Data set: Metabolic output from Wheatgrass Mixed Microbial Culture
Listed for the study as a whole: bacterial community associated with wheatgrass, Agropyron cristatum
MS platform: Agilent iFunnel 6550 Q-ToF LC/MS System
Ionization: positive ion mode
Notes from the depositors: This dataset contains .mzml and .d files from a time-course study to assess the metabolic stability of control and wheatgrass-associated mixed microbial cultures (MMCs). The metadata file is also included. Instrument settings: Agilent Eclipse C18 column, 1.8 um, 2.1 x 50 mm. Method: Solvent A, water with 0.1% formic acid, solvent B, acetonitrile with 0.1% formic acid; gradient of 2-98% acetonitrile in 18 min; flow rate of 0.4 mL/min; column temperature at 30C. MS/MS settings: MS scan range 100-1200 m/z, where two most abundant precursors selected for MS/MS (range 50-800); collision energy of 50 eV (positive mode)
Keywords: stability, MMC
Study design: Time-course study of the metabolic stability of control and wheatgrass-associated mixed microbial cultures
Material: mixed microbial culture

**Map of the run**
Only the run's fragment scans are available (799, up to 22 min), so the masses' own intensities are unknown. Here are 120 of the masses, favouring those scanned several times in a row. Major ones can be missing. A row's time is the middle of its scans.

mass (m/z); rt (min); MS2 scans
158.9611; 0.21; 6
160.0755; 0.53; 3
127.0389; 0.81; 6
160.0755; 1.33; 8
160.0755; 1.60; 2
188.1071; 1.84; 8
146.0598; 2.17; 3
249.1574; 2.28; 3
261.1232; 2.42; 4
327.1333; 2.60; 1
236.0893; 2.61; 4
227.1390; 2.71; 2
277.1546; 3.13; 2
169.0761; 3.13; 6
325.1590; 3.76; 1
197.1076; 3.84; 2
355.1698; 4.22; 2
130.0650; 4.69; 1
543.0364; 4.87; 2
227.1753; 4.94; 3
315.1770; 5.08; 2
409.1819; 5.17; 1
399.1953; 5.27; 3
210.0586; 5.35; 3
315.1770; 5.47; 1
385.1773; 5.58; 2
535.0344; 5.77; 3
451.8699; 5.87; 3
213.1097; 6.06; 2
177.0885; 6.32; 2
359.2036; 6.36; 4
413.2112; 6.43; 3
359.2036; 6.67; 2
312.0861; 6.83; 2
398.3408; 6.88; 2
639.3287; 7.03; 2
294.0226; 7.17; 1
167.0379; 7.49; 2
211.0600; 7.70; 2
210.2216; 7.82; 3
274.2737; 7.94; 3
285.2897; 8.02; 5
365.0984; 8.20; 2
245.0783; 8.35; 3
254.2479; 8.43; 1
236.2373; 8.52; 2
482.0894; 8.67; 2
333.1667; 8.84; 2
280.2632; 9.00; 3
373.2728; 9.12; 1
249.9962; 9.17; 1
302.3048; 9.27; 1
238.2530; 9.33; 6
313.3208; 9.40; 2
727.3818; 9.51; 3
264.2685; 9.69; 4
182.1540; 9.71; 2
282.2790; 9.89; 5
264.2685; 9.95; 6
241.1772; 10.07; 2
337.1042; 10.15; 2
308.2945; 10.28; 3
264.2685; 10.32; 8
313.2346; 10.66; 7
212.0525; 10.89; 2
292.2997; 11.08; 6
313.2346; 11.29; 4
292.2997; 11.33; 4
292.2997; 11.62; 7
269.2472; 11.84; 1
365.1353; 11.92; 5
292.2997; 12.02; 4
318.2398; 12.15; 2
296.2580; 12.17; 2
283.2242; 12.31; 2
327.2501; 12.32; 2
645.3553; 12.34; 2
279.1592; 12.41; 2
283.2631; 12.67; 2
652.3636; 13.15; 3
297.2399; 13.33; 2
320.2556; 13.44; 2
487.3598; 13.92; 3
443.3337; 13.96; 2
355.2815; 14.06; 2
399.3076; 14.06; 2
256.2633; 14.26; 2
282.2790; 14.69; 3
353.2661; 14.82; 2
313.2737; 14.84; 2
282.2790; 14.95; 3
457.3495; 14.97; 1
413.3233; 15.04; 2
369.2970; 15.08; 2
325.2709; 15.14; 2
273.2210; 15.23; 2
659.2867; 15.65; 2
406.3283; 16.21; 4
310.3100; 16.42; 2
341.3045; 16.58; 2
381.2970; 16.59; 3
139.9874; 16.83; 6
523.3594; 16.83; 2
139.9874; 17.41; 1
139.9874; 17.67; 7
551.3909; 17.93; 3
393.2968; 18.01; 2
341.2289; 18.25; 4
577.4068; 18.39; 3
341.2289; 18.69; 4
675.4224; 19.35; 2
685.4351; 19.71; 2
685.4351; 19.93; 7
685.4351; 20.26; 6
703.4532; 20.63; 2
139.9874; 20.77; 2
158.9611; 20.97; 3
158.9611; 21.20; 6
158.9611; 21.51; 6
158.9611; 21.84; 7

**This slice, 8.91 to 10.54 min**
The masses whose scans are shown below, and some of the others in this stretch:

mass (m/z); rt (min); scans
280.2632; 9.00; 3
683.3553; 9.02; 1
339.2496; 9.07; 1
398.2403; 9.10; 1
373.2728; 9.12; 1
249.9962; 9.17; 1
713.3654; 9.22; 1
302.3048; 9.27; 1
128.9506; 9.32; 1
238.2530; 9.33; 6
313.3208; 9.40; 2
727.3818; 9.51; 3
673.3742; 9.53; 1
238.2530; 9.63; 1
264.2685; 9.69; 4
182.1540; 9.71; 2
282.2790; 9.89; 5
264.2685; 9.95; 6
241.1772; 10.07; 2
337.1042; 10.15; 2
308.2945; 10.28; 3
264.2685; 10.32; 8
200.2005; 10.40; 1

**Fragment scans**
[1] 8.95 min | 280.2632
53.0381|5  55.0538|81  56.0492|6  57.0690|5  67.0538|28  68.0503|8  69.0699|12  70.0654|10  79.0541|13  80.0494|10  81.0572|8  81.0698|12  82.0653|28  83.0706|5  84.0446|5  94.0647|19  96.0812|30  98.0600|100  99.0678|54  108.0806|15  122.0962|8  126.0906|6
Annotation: C18H34NO+; most likely C18H33NO as [M+H]+. No structure assigned.
Peak assignments:
- 126.0906: C7H12NO+ (C11H22 lost)
- 122.0962: C8H12N+ (C10H22O lost)
- 108.0806: C7H10N+ (C11H24O lost)
- 98.0600: C5H8NO+ (C13H26 lost)
- 96.0812: C6H10N+ (C12H24O lost)
- 94.0647: C6H8N+ (C12H26O lost)
- 84.0446: C4H6NO+ (C14H28 lost)
- 82.0653: C5H8N+ (C13H26O lost)
- 81.0698: C6H9+ (C12H25NO lost)
- 80.0494: C5H6N+
- 79.0541: C6H7+
- 70.0654: C4H8N+
- 69.0699: C5H9+
- 68.0503: C4H6N+
- 67.0538: C5H7+
- 57.0690: C4H9+
- 56.0492: C3H6N+
- 55.0538: C4H7+
- 53.0381: C4H5+

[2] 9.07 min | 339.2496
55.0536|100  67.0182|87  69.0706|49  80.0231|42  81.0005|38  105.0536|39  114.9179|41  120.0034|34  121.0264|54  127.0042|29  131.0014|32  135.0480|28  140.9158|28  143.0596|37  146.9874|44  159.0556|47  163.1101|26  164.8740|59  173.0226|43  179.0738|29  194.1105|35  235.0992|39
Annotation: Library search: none. No confident formula. Low-mass fragments fit 67.0182 C4H3O+, 55.0536 C4H7+.

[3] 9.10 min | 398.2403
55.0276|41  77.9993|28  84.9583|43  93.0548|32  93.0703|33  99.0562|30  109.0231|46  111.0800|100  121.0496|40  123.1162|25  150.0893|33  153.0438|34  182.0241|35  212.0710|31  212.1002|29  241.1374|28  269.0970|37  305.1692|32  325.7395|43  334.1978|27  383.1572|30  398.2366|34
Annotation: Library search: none. No confident formula. Low-mass fragments fit 123.1162 C9H15+, 93.0703 C7H9+, 93.0548 C3H9O3+.

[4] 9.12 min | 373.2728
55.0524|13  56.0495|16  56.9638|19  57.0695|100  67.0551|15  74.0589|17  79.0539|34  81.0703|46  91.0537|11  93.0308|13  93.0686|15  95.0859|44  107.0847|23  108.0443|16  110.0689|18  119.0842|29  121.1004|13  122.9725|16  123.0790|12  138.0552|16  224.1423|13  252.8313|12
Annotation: Tentative composition C24H37O3+.
Peak assignments:
- 121.1004: C9H13+
- 107.0847: C8H11+
- 95.0859: C7H11+
- 91.0537: C7H7+
- 81.0703: C6H9+
- 79.0539: C6H7+
- 67.0551: C5H7+
- 57.0695: C4H9+

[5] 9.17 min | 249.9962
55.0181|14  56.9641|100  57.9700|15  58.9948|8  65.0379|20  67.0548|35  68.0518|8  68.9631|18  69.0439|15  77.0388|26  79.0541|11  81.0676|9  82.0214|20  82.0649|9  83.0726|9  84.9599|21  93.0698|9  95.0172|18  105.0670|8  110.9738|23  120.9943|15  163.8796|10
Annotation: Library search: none. No confident formula. Low-mass fragments fit 55.0181 C3H3O+.

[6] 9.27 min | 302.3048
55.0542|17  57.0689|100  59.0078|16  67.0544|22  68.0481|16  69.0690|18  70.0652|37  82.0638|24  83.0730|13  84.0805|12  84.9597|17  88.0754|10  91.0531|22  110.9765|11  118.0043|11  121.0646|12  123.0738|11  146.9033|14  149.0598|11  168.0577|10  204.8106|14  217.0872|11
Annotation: Tentative composition C18H40NO2+.
Peak assignments:
- 69.0690: C5H9+
- 67.0544: C5H7+
- 57.0689: C4H9+
- 55.0542: C4H7+

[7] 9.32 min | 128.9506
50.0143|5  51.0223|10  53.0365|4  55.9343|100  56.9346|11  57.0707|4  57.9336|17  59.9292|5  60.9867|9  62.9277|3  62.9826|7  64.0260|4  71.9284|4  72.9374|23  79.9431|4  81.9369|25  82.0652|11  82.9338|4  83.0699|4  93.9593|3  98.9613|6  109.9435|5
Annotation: Reads as inorganic or metal-containing ion.

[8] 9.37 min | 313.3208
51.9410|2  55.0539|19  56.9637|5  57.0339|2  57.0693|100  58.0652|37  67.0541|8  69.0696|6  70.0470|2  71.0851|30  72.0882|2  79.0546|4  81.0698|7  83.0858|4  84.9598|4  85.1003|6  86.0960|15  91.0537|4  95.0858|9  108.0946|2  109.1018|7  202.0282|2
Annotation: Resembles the [M+H]+ spectrum of N-[3-(Dimethylamino)propyl]dodecanamide (CCCCCCCCCCCC(=O)NCCCN(C)C, m/z 285.2900); the precursor differs by +C2H4. Likely C19H40N2O, observed as [M+H]+. Likely change: C2H4 more (chain two carbons longer, or two methyls). The scaffold is a hypothesis.
Peak assignments:
- 109.1018: C8H13+
- 95.0858: C7H11+
- 86.0960: C5H12N+
- 85.1003: C6H13+
- 83.0858: C6H11+
- 81.0698: C6H9+
- 79.0546: C6H7+
- 71.0851: C5H11+
- 69.0696: C5H9+
- 67.0541: C5H7+
- 58.0652: C3H8N+
- 57.0693: C4H9+
- 55.0539: C4H7+

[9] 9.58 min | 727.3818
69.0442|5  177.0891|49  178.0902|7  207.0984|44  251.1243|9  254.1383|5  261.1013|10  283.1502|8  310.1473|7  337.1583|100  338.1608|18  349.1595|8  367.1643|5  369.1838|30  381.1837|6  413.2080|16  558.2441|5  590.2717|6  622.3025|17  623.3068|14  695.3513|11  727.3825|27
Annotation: Tentative composition C27H52N12NaO10+.
Peak assignments:
- 727.3825: C27H52N12NaO10+ (precursor)
- 177.0891: C9H14NaO2+
- 69.0442: C3H5N2+
Possible structures for C27H52N12O10 [M+Na]+ (probability):
- COCN(COC)c1nc(N(COC)COC)nc(N(COC)CN(COC)c2nc(N(COC)COC)nc(N(COC)COC)n2)n1 (0.46)
- something else (0.54)

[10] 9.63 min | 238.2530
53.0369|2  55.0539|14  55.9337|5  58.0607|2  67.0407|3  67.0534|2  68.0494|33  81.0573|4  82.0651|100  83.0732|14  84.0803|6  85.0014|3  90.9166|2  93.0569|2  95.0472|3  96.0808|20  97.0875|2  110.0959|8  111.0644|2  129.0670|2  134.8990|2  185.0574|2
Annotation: [M+H]+ of C16H31N; a weak lead is 5-methyl-4-undecyl-3,4-dihydro-2H-pyrrole, CCCCCCCCCCCC1CCN=C1C or something close to it.
Peak assignments:
- 110.0959: C7H12N+ (C9H20 lost)
- 96.0808: C6H10N+ (C10H22 lost)
- 84.0803: C5H10N+ (C11H22 lost)
- 82.0651: C5H8N+ (C11H24 lost)
- 68.0494: C4H6N+ (C12H26 lost)
- 55.0539: C4H7+ (C12H25N lost)

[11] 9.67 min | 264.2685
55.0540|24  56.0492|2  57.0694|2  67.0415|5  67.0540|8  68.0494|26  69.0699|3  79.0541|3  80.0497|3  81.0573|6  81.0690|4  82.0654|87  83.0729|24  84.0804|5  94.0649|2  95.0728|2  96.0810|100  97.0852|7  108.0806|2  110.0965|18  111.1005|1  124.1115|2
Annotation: C18H34N+; most likely C18H33N as [M+H]+. No structure assigned.
Peak assignments:
- 110.0965: C7H12N+ (C11H22 lost)
- 96.0810: C6H10N+ (C12H24 lost)
- 84.0804: C5H10N+ (C13H24 lost)
- 82.0654: C5H8N+ (C13H26 lost)
- 68.0494: C4H6N+ (C14H28 lost)
- 67.0540: C5H7+ (C13H27N lost)
- 55.0540: C4H7+

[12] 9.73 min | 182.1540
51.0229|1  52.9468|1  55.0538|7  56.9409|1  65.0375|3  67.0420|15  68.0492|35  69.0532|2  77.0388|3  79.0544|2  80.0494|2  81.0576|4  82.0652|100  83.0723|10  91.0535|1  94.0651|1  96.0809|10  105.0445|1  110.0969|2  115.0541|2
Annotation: C11H20NO+; most likely C11H19NO as [M+H]+. No structure assigned.
Peak assignments:
- 96.0809: C6H10N+ (C5H10O lost)
- 82.0652: C5H8N+ (C6H12O lost)
- 68.0492: C4H6N+ (C7H14O lost)
- 55.0538: C4H7+ (C7H13NO lost)

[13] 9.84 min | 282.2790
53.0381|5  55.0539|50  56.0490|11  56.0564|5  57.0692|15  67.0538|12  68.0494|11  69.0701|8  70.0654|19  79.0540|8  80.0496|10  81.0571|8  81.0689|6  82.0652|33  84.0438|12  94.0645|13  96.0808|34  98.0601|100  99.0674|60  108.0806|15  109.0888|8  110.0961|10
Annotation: C18H36NO+; most likely C18H35NO as [M+H]+. No structure assigned.
Peak assignments:
- 110.0961: C7H12N+ (C11H24O lost)
- 108.0806: C7H10N+
- 98.0601: C5H8NO+ (C13H28 lost)
- 96.0808: C6H10N+ (C12H26O lost)
- 94.0645: C6H8N+
- 84.0438: C4H6NO+ (C14H30 lost)
- 82.0652: C5H8N+
- 81.0689: C6H9+
- 80.0496: C5H6N+
- 79.0540: C6H7+
- 70.0654: C4H8N+
- 69.0701: C5H9+
- 68.0494: C4H6N+
- 67.0538: C5H7+
- 57.0692: C4H9+
- 56.0490: C3H6N+
- 55.0539: C4H7+
- 53.0381: C4H5+

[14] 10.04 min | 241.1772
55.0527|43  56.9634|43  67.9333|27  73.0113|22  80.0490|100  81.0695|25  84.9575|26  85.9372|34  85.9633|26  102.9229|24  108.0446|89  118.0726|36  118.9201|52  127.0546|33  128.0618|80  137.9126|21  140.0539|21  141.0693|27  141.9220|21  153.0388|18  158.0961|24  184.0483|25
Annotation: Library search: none. No confident formula.

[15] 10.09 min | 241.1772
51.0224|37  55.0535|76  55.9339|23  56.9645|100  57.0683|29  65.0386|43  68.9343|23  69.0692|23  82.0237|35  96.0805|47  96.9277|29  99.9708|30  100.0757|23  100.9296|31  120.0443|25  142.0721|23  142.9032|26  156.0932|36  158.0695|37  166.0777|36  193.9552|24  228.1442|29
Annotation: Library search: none. No confident formula. Low-mass fragments fit 69.0692 C5H9+, 55.0535 C4H7+.

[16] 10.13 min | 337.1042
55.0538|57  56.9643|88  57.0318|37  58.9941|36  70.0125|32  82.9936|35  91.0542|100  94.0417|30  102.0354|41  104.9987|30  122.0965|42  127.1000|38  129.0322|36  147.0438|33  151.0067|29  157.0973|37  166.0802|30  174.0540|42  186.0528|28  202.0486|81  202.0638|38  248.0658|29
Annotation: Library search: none. No confident formula. Low-mass fragments fit 157.0973 C7H13N2O2+, 122.0965 C8H12N+, 91.0542 C7H7+, 55.0538 C4H7+. Possible markers: 91.0542 (benzyl or tropylium).

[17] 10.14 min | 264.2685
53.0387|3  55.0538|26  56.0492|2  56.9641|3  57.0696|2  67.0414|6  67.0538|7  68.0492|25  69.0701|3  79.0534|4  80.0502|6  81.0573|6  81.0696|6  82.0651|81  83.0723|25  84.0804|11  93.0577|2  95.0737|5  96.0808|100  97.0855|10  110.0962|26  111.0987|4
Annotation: C18H34N+; most likely C18H33N as [M+H]+. No structure assigned.
Peak assignments:
- 110.0962: C7H12N+ (C11H22 lost)
- 96.0808: C6H10N+ (C12H24 lost)
- 84.0804: C5H10N+ (C13H24 lost)
- 82.0651: C5H8N+ (C13H26 lost)
- 81.0696: C6H9+ (C12H25N lost)
- 80.0502: C5H6N+ (C13H28 lost)
- 79.0534: C6H7+ (C12H27N lost)
- 68.0492: C4H6N+ (C14H28 lost)
- 67.0538: C5H7+ (C13H27N lost)
- 55.0538: C4H7+

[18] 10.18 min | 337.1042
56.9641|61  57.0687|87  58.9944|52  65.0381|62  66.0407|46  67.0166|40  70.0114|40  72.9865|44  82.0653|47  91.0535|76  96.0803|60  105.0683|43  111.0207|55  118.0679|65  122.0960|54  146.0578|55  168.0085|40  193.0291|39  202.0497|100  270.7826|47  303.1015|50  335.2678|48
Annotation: Tentative composition C18H18NaO5+. Much of the strong signal is not assigned to this ion.

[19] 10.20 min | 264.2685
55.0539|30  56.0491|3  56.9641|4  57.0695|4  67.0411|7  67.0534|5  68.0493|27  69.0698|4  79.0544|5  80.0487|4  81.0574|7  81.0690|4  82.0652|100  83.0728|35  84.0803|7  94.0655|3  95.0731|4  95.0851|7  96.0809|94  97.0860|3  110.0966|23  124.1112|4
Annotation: C18H34N+; most likely C18H33N as [M+H]+. No structure assigned.
Peak assignments:
- 110.0966: C7H12N+ (C11H22 lost)
- 96.0809: C6H10N+ (C12H24 lost)
- 95.0851: C7H11+ (C11H23N lost)
- 84.0803: C5H10N+ (C13H24 lost)
- 82.0652: C5H8N+ (C13H26 lost)
- 81.0690: C6H9+ (C12H25N lost)
- 79.0544: C6H7+ (C12H27N lost)
- 68.0493: C4H6N+ (C14H28 lost)
- 67.0534: C5H7+ (C13H27N lost)
- 55.0539: C4H7+

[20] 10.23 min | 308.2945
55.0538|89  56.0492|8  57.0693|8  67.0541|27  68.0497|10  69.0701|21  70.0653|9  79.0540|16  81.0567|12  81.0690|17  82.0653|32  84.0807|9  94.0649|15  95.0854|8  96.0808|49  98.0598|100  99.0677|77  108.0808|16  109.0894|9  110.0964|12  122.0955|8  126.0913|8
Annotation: C20H38NO+; most likely C20H37NO as [M+H]+. No structure assigned.
Peak assignments:
- 126.0913: C7H12NO+ (C13H26 lost)
- 122.0955: C8H12N+ (C12H26O lost)
- 110.0964: C7H12N+ (C13H26O lost)
- 108.0808: C7H10N+
- 98.0598: C5H8NO+
- 96.0808: C6H10N+
- 95.0854: C7H11+
- 94.0649: C6H8N+
- 84.0807: C5H10N+
- 82.0653: C5H8N+
- 81.0690: C6H9+
- 79.0540: C6H7+
- 70.0653: C4H8N+
- 69.0701: C5H9+
- 68.0497: C4H6N+
- 67.0541: C5H7+
- 57.0693: C4H9+
- 56.0492: C3H6N+
- 55.0538: C4H7+

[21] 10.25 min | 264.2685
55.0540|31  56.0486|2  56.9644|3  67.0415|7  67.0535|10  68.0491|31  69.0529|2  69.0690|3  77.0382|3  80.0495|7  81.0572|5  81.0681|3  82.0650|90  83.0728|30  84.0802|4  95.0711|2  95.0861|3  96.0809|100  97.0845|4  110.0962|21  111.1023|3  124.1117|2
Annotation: C18H34N+; most likely C18H33N as [M+H]+. No structure assigned.
Peak assignments:
- 110.0962: C7H12N+ (C11H22 lost)
- 96.0809: C6H10N+ (C12H24 lost)
- 82.0650: C5H8N+ (C13H26 lost)
- 80.0495: C5H6N+ (C13H28 lost)
- 68.0491: C4H6N+ (C14H28 lost)
- 67.0535: C5H7+ (C13H27N lost)
- 55.0540: C4H7+

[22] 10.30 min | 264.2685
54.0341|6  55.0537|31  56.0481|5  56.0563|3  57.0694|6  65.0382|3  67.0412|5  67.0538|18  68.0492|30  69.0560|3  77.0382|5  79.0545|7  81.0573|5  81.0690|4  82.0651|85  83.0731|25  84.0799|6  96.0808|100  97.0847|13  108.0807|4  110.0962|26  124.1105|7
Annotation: C18H34N+; most likely C18H33N as [M+H]+. No structure assigned.
Peak assignments:
- 110.0962: C7H12N+ (C11H22 lost)
- 108.0807: C7H10N+ (C11H24 lost)
- 96.0808: C6H10N+ (C12H24 lost)
- 84.0799: C5H10N+ (C13H24 lost)
- 82.0651: C5H8N+ (C13H26 lost)
- 81.0690: C6H9+ (C12H25N lost)
- 79.0545: C6H7+ (C12H27N lost)
- 77.0382: C6H5+
- 68.0492: C4H6N+ (C14H28 lost)
- 67.0538: C5H7+ (C13H27N lost)
- 57.0694: C4H9+
- 55.0537: C4H7+
- 54.0341: C3H4N+

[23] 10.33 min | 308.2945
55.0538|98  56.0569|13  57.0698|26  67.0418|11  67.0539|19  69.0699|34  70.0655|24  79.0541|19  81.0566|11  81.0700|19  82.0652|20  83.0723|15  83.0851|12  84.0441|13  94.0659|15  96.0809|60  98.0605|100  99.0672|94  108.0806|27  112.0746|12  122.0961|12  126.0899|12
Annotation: C20H38NO+; most likely C20H37NO as [M+H]+. No structure assigned.
Peak assignments:
- 122.0961: C8H12N+ (C12H26O lost)
- 112.0746: C6H10NO+ (C14H28 lost)
- 108.0806: C7H10N+
- 98.0605: C5H8NO+
- 96.0809: C6H10N+
- 94.0659: C6H8N+
- 84.0441: C4H6NO+
- 83.0851: C6H11+
- 82.0652: C5H8N+
- 81.0700: C6H9+
- 79.0541: C6H7+
- 70.0655: C4H8N+
- 69.0699: C5H9+
- 67.0539: C5H7+
- 57.0698: C4H9+
- 55.0538: C4H7+

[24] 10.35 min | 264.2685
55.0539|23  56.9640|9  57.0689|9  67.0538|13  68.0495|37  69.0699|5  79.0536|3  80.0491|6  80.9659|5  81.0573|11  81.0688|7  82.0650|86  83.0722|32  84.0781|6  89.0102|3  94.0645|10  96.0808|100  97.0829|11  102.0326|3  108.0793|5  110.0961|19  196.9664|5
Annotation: C18H34N+; most likely C18H33N as [M+H]+. No structure assigned.
Peak assignments:
- 110.0961: C7H12N+ (C11H22 lost)
- 96.0808: C6H10N+ (C12H24 lost)
- 94.0645: C6H8N+ (C12H26 lost)
- 82.0650: C5H8N+ (C13H26 lost)
- 81.0688: C6H9+ (C12H25N lost)
- 80.0491: C5H6N+ (C13H28 lost)
- 69.0699: C5H9+ (C13H25N lost)
- 68.0495: C4H6N+ (C14H28 lost)
- 67.0538: C5H7+ (C13H27N lost)
- 57.0689: C4H9+
- 55.0539: C4H7+

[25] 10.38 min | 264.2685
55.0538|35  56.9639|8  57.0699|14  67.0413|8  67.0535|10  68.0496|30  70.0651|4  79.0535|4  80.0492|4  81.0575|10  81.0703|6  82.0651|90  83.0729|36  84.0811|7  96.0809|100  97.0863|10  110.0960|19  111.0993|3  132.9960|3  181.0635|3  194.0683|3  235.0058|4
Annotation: C18H34N+; most likely C18H33N as [M+H]+. No structure assigned.
Peak assignments:
- 110.0960: C7H12N+ (C11H22 lost)
- 96.0809: C6H10N+ (C12H24 lost)
- 84.0811: C5H10N+ (C13H24 lost)
- 82.0651: C5H8N+ (C13H26 lost)
- 81.0703: C6H9+ (C12H25N lost)
- 79.0535: C6H7+ (C12H27N lost)
- 70.0651: C4H8N+ (C14H26 lost)
- 68.0496: C4H6N+ (C14H28 lost)
- 67.0535: C5H7+ (C13H27N lost)
- 57.0699: C4H9+
- 55.0538: C4H7+

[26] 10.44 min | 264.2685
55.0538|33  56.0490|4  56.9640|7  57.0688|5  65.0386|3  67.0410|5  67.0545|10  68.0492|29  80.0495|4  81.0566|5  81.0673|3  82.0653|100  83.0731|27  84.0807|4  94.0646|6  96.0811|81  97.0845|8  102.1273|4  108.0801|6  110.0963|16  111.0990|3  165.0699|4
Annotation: C18H34N+; most likely C18H33N as [M+H]+. No structure assigned.
Peak assignments:
- 110.0963: C7H12N+ (C11H22 lost)
- 108.0801: C7H10N+ (C11H24 lost)
- 96.0811: C6H10N+ (C12H24 lost)
- 94.0646: C6H8N+ (C12H26 lost)
- 84.0807: C5H10N+ (C13H24 lost)
- 82.0653: C5H8N+ (C13H26 lost)
- 68.0492: C4H6N+ (C14H28 lost)
- 67.0545: C5H7+ (C13H27N lost)
- 57.0688: C4H9+
- 55.0538: C4H7+

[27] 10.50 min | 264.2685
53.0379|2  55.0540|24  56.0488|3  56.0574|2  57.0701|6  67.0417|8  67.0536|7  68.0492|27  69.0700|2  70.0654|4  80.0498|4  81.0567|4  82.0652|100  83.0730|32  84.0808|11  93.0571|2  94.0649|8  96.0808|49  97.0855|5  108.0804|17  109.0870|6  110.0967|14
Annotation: C18H34N+; most likely C18H33N as [M+H]+. No structure assigned.
Peak assignments:
- 110.0967: C7H12N+ (C11H22 lost)
- 108.0804: C7H10N+ (C11H24 lost)
- 96.0808: C6H10N+ (C12H24 lost)
- 94.0649: C6H8N+ (C12H26 lost)
- 84.0808: C5H10N+ (C13H24 lost)
- 82.0652: C5H8N+ (C13H26 lost)
- 80.0498: C5H6N+ (C13H28 lost)
- 68.0492: C4H6N+ (C14H28 lost)
- 67.0536: C5H7+ (C13H27N lost)
- 57.0701: C4H9+
- 55.0540: C4H7+

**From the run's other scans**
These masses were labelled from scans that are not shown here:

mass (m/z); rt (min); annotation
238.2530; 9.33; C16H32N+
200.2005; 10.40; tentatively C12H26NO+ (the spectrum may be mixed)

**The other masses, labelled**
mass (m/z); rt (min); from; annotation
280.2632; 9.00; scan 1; probably C18H33NO [M+H]+
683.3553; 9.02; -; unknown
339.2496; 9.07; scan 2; unknown
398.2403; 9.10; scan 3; unknown
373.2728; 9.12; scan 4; tentatively C24H37O3+
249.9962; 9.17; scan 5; unknown
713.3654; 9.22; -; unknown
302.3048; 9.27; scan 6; tentatively C18H40NO2+
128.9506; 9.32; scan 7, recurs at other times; probably an inorganic or metal-containing ion (perhaps background, or a peak's tail)
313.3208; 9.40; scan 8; probably C19H40N2O [M+H]+
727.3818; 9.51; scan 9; tentatively C27H52N12NaO10+
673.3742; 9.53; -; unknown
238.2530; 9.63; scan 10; tentatively 5-methyl-4-undecyl-3,4-dihydro-2H-pyrrole or an isomer, C16H31N [M+H]+
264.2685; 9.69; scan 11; probably C18H33N [M+H]+
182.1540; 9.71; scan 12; probably C11H19NO [M+H]+
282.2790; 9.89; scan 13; probably C18H35NO [M+H]+
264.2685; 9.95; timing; probably [M+H-H2O]+ of the molecule that gives 282.2790 (C18H35NO)
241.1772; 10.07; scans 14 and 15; unknown
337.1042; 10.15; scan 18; tentatively C18H18NaO5+ (the spectrum may be mixed)
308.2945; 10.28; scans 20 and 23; probably C20H37NO [M+H]+
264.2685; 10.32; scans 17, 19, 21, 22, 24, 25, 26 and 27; probably C18H33N [M+H]+

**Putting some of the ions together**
- At 9.89 min, 2 masses probably come from one molecule, C18H35NO: 282.2790 [M+H]+ and 264.2685 [M+H-H2O]+.